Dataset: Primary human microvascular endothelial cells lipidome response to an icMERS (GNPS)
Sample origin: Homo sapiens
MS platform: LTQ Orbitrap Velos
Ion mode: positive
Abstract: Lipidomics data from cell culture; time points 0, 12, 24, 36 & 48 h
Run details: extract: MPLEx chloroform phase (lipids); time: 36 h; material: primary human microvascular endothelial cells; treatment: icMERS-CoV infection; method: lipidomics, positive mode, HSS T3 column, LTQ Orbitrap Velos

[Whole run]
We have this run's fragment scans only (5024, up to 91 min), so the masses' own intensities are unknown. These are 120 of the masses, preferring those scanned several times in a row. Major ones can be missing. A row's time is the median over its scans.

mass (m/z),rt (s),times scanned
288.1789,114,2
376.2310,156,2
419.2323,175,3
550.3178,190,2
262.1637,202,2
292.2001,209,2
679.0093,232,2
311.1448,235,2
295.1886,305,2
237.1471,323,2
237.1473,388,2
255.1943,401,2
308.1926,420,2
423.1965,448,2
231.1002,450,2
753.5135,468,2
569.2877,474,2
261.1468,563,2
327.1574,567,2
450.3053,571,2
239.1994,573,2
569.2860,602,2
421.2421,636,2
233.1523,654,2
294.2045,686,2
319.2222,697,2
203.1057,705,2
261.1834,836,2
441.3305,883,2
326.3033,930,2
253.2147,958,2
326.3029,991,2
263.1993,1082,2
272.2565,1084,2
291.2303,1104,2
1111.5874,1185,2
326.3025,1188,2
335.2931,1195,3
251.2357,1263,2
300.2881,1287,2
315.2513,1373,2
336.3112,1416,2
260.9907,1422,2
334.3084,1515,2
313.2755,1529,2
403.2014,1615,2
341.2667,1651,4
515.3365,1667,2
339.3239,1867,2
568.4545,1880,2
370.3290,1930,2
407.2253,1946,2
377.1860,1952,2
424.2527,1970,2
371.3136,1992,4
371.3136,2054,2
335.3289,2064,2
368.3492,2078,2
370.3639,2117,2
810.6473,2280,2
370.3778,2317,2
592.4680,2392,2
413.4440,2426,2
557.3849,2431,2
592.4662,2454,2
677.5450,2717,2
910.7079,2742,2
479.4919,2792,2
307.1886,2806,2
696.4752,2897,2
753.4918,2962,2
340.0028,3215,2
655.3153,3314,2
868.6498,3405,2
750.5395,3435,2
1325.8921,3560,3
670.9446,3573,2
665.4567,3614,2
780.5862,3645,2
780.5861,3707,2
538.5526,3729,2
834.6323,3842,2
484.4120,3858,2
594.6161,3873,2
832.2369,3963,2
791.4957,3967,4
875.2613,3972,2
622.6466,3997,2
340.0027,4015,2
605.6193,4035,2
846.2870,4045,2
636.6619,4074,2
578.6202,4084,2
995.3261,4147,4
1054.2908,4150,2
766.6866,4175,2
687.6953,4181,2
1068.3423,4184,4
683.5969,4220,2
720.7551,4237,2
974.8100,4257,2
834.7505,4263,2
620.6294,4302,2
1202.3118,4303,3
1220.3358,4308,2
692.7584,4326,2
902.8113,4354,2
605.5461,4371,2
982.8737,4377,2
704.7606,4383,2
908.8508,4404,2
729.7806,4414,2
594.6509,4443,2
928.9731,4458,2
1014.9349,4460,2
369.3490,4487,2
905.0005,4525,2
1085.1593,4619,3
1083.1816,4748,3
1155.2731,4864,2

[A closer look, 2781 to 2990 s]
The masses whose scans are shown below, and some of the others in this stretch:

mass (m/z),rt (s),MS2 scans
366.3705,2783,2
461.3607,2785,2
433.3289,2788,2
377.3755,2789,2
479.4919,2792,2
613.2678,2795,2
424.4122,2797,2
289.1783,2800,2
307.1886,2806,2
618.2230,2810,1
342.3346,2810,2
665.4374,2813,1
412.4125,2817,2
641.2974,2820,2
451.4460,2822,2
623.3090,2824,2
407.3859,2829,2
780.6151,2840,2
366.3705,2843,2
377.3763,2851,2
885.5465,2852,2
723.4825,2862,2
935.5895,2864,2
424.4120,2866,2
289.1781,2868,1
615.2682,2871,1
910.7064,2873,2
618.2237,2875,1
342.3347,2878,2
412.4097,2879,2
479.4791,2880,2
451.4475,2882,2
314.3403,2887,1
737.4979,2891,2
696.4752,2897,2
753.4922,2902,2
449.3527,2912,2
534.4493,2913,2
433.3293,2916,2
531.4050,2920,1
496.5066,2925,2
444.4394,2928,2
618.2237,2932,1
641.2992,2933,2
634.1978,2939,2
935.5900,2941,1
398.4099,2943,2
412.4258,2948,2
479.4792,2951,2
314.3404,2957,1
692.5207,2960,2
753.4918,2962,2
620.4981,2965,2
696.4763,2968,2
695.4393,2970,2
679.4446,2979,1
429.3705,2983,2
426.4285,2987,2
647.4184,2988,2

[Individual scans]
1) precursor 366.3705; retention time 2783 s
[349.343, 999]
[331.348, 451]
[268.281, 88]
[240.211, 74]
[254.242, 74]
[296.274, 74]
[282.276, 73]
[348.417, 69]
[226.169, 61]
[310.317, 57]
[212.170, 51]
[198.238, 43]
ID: Tentative composition C24H48NO+.

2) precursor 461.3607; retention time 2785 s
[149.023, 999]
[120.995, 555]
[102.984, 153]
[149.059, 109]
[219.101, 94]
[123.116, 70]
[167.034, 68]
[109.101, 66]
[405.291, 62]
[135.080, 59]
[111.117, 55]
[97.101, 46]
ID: By mass alone: 135.080 C9H11O+, 123.116 C9H15+, 111.117 C8H15+, 109.101 C8H13+.

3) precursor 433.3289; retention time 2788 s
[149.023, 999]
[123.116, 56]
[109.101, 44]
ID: Likely formula C27H44O4 ([M+H]+, ion C27H45O4+). Class: Benzene and substituted derivatives.
Annotated peaks:
109.101: C8H13+
123.116: C9H15+
149.023: C8H5O3+

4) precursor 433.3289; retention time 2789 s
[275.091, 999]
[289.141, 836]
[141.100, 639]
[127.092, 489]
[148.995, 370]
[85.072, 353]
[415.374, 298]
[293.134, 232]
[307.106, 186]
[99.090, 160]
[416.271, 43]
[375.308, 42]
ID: The ion is C27H45O4+. This scan alone may not settle the call. Much of the strong signal is not assigned to this ion.

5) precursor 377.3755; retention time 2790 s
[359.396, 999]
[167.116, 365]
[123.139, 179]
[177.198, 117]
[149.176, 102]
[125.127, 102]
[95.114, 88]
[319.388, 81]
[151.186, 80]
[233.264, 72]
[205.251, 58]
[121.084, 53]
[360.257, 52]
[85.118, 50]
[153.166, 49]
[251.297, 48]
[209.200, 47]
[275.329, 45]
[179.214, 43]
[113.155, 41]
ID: Tentative composition C26H49O+. This ion alone may not settle the call. Much of the strong signal is not assigned to this ion.

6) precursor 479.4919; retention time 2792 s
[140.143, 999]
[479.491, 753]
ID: By mass alone: 140.143 C9H18N+. Ranked ion formulas (unconfirmed): C31H63N2O+ 0.43.

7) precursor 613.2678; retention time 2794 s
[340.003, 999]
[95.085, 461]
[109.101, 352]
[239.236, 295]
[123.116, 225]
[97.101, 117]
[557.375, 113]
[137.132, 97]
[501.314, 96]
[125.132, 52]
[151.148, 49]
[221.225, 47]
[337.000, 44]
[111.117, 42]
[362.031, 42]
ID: By mass alone: 137.132 C10H17+, 125.132 C9H17+, 123.116 C9H15+, 109.101 C8H13+, 97.101 C7H13+, 95.085 C7H11+. Ranked ion formulas (unconfirmed): C27H41N4O12+ 0.08.

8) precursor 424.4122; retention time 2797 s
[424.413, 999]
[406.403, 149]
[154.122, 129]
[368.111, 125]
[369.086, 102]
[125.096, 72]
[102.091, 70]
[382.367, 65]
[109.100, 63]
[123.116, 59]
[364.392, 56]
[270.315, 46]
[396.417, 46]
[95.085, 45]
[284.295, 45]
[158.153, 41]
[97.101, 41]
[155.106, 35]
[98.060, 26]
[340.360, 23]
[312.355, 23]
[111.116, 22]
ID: Tentative composition C27H54NO2+. This ion alone may not settle the call.
Annotated peaks:
95.085: C7H11+
97.101: C7H13+
109.100: C8H13+
111.116: C8H15+
123.116: C9H15+
125.096: C8H13O+
154.122: C9H16NO+
155.106: C9H15O2+
158.153: C9H20NO+
270.315: C18H40N+
284.295: C18H38NO+
364.392: C25H50N+ loss of C2H4O2
382.367: C24H48NO2+ loss of C3H6
396.417: C26H54NO+ loss of CO
406.403: C27H52NO+ loss of H2O
424.413: C27H54NO2+ (precursor)

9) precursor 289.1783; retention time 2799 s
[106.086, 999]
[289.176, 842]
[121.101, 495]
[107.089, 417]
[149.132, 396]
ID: Tentative composition C18H25O3+.

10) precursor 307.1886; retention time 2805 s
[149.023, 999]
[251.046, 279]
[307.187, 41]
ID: Likely formula C18H26O4 ([M+H]+, ion C18H27O4+). Class: Benzene and substituted derivatives.
Annotated peaks:
149.023: C8H5O3+
307.187: C18H27O4+ (precursor)

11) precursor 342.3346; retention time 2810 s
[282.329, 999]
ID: The ion is C21H44NO2+. This scan alone may not settle the call.

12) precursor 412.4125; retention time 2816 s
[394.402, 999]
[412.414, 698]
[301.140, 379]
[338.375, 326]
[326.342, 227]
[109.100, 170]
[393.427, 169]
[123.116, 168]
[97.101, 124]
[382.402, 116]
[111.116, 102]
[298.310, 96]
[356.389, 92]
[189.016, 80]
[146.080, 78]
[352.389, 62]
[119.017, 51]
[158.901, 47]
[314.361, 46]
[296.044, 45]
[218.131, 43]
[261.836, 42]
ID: Tentative composition C26H54NO2+. This scan alone may not settle the call.
Annotated peaks:
97.101: C7H13+
109.100: C8H13+
111.116: C8H15+
123.116: C9H15+
298.310: C19H40NO+
326.342: C21H44NO+ loss of C5H10O
338.375: C23H48N+ loss of C3H6O2
356.389: C23H50NO+ loss of C3H4O
382.402: C25H52NO+ loss of CH2O
394.402: C26H52NO+ loss of H2O
412.414: C26H54NO2+ (precursor)

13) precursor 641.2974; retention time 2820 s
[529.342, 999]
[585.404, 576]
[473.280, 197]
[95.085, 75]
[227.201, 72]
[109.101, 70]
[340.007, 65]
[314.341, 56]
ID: By mass alone: 109.101 C8H13+, 95.085 C7H11+.

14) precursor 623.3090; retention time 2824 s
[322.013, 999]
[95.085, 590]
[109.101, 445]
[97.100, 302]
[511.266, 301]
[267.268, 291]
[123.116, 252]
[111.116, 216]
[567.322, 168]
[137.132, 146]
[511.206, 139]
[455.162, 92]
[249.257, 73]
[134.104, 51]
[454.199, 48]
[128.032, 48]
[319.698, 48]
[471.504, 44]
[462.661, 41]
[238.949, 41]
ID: By mass alone: 137.132 C10H17+, 123.116 C9H15+, 111.116 C8H15+, 109.101 C8H13+, 97.100 C7H13+, 95.085 C7H11+.

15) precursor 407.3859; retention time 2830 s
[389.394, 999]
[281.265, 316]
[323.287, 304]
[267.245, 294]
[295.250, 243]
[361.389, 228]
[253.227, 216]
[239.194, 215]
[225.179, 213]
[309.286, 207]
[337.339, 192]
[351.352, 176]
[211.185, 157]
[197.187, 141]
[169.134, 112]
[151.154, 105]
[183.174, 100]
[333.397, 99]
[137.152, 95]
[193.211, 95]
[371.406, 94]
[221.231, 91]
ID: The ion is C27H51O2+. This scan alone may not settle the call. Much of the strong signal is not assigned to this ion.

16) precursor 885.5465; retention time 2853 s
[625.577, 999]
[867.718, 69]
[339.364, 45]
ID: Tentative composition C47H82O13P+. This scan alone may not settle the call.

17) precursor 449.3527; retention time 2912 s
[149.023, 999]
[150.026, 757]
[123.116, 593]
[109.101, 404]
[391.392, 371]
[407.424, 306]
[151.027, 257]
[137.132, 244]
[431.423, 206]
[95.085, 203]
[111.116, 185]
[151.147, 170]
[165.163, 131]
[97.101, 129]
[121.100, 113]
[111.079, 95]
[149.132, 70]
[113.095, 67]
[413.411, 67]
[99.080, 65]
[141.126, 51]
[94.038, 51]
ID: By mass alone: 165.163 C12H21+, 151.147 C11H19+, 149.132 C11H17+, 137.132 C10H17+, 123.116 C9H15+, 121.100 C9H13+, 111.116 C8H15+, 109.101 C8H13+, 97.101 C7H13+, 95.085 C7H11+.

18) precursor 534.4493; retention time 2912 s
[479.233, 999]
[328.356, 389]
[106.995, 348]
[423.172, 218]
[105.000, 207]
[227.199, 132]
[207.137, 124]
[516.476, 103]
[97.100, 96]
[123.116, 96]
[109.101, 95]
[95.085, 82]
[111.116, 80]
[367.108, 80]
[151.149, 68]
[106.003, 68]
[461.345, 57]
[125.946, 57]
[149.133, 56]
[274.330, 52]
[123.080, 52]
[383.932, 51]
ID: By mass alone: 123.116 C9H15+, 123.080 C8H11O+, 111.116 C8H15+, 109.101 C8H13+, 97.100 C7H13+, 95.085 C7H11+.

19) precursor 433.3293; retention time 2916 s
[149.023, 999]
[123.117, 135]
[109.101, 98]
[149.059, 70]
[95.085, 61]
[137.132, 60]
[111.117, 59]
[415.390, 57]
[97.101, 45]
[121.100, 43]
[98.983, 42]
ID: Likely formula C27H44O4 ([M+H]+, ion C27H45O4+). Class: Benzene and substituted derivatives.
Annotated peaks:
95.085: C7H11+
97.101: C7H13+
109.101: C8H13+
111.117: C8H15+
121.100: C9H13+
123.117: C9H15+
137.132: C10H17+
149.023: C8H5O3+
149.059: C9H9O2+

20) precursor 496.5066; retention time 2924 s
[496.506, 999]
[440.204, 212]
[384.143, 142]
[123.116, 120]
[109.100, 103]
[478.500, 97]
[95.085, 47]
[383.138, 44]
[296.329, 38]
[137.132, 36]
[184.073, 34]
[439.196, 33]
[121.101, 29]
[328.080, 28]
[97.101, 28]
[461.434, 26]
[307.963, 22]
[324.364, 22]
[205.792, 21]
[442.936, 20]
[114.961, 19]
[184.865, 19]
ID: By mass alone: 137.132 C10H17+, 123.116 C9H15+, 121.101 C9H13+, 109.100 C8H13+, 97.101 C7H13+, 95.085 C7H11+.

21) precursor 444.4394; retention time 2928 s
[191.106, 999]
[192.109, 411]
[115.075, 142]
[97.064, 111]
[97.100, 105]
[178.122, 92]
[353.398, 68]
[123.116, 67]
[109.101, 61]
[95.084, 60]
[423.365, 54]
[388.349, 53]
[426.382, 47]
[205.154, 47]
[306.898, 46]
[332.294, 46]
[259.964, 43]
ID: Tentative composition C27H58NO3+. This scan alone may not settle the call.

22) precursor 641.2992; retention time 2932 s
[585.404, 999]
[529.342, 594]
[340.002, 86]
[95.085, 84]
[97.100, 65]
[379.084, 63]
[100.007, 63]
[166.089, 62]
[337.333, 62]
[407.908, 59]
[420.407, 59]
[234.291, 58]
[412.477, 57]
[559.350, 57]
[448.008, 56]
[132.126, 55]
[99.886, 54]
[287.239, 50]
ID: By mass alone: 97.100 C7H13+, 95.085 C7H11+.

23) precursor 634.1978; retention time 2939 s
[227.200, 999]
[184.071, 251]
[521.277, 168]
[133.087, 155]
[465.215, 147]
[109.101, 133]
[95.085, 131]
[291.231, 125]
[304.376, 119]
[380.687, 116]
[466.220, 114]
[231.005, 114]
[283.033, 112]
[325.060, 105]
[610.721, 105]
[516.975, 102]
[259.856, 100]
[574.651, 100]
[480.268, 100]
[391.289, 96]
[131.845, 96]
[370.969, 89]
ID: By mass alone: 109.101 C8H13+, 95.085 C7H11+.

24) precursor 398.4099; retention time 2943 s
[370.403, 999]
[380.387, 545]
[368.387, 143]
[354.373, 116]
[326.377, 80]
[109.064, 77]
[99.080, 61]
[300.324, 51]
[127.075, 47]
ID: By mass alone: 109.064 C7H9O+, 99.080 C6H11O+.

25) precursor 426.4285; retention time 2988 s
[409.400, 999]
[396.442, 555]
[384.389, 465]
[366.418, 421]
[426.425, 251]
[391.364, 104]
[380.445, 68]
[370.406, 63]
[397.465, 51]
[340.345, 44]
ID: Tentative composition C27H56NO2+. Much of the strong signal is not assigned to this ion.

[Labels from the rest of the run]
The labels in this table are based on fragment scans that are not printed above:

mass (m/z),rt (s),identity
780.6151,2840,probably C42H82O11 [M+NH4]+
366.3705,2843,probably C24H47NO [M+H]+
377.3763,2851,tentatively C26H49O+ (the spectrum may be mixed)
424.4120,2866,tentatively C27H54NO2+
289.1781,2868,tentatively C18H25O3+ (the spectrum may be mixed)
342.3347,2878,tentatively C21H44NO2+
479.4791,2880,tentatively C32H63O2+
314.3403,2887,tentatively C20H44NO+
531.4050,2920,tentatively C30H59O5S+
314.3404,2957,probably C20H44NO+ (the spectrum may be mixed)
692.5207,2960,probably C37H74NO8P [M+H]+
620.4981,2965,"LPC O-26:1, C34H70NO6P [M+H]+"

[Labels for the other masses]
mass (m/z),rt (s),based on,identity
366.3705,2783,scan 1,tentatively C24H48NO+
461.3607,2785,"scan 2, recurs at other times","unassigned (perhaps background, or a peak's tail)"
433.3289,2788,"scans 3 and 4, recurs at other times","probably C27H44O4 [M+H]+ (perhaps background, or a peak's tail)"
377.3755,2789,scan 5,tentatively C26H49O+ (the spectrum may be mixed)
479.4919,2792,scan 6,unassigned
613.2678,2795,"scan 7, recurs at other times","unassigned (perhaps background, or a peak's tail)"
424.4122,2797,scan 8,tentatively C27H54NO2+
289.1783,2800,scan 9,tentatively C18H25O3+
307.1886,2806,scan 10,probably C18H26O4 [M+H]+
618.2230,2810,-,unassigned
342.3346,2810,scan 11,probably C21H44NO2+
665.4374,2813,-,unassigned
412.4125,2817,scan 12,tentatively C26H54NO2+
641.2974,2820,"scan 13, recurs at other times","unassigned (perhaps background, or a peak's tail)"
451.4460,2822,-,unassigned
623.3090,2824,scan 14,unassigned
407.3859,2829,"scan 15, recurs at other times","probably C27H51O2+ (the spectrum may be mixed) (perhaps background, or a peak's tail)"
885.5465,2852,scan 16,tentatively C47H82O13P+
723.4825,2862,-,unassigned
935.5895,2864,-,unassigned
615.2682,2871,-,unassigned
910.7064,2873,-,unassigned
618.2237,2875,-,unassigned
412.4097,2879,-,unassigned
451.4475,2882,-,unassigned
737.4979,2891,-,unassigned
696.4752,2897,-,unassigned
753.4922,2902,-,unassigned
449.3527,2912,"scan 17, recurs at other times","unassigned (perhaps background, or a peak's tail)"
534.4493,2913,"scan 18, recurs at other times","unassigned (perhaps background, or a peak's tail)"
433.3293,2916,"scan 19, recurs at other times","probably C27H44O4 [M+H]+ (perhaps background, or a peak's tail)"
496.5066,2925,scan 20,unassigned
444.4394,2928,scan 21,tentatively C27H58NO3+
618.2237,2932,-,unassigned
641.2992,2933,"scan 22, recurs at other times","unassigned (perhaps background, or a peak's tail)"
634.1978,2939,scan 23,unassigned
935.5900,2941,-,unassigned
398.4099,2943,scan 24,unassigned
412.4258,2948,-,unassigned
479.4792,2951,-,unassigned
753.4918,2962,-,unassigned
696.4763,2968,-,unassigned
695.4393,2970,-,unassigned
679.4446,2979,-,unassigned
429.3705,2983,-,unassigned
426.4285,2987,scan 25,tentatively C27H56NO2+ (the spectrum may be mixed)
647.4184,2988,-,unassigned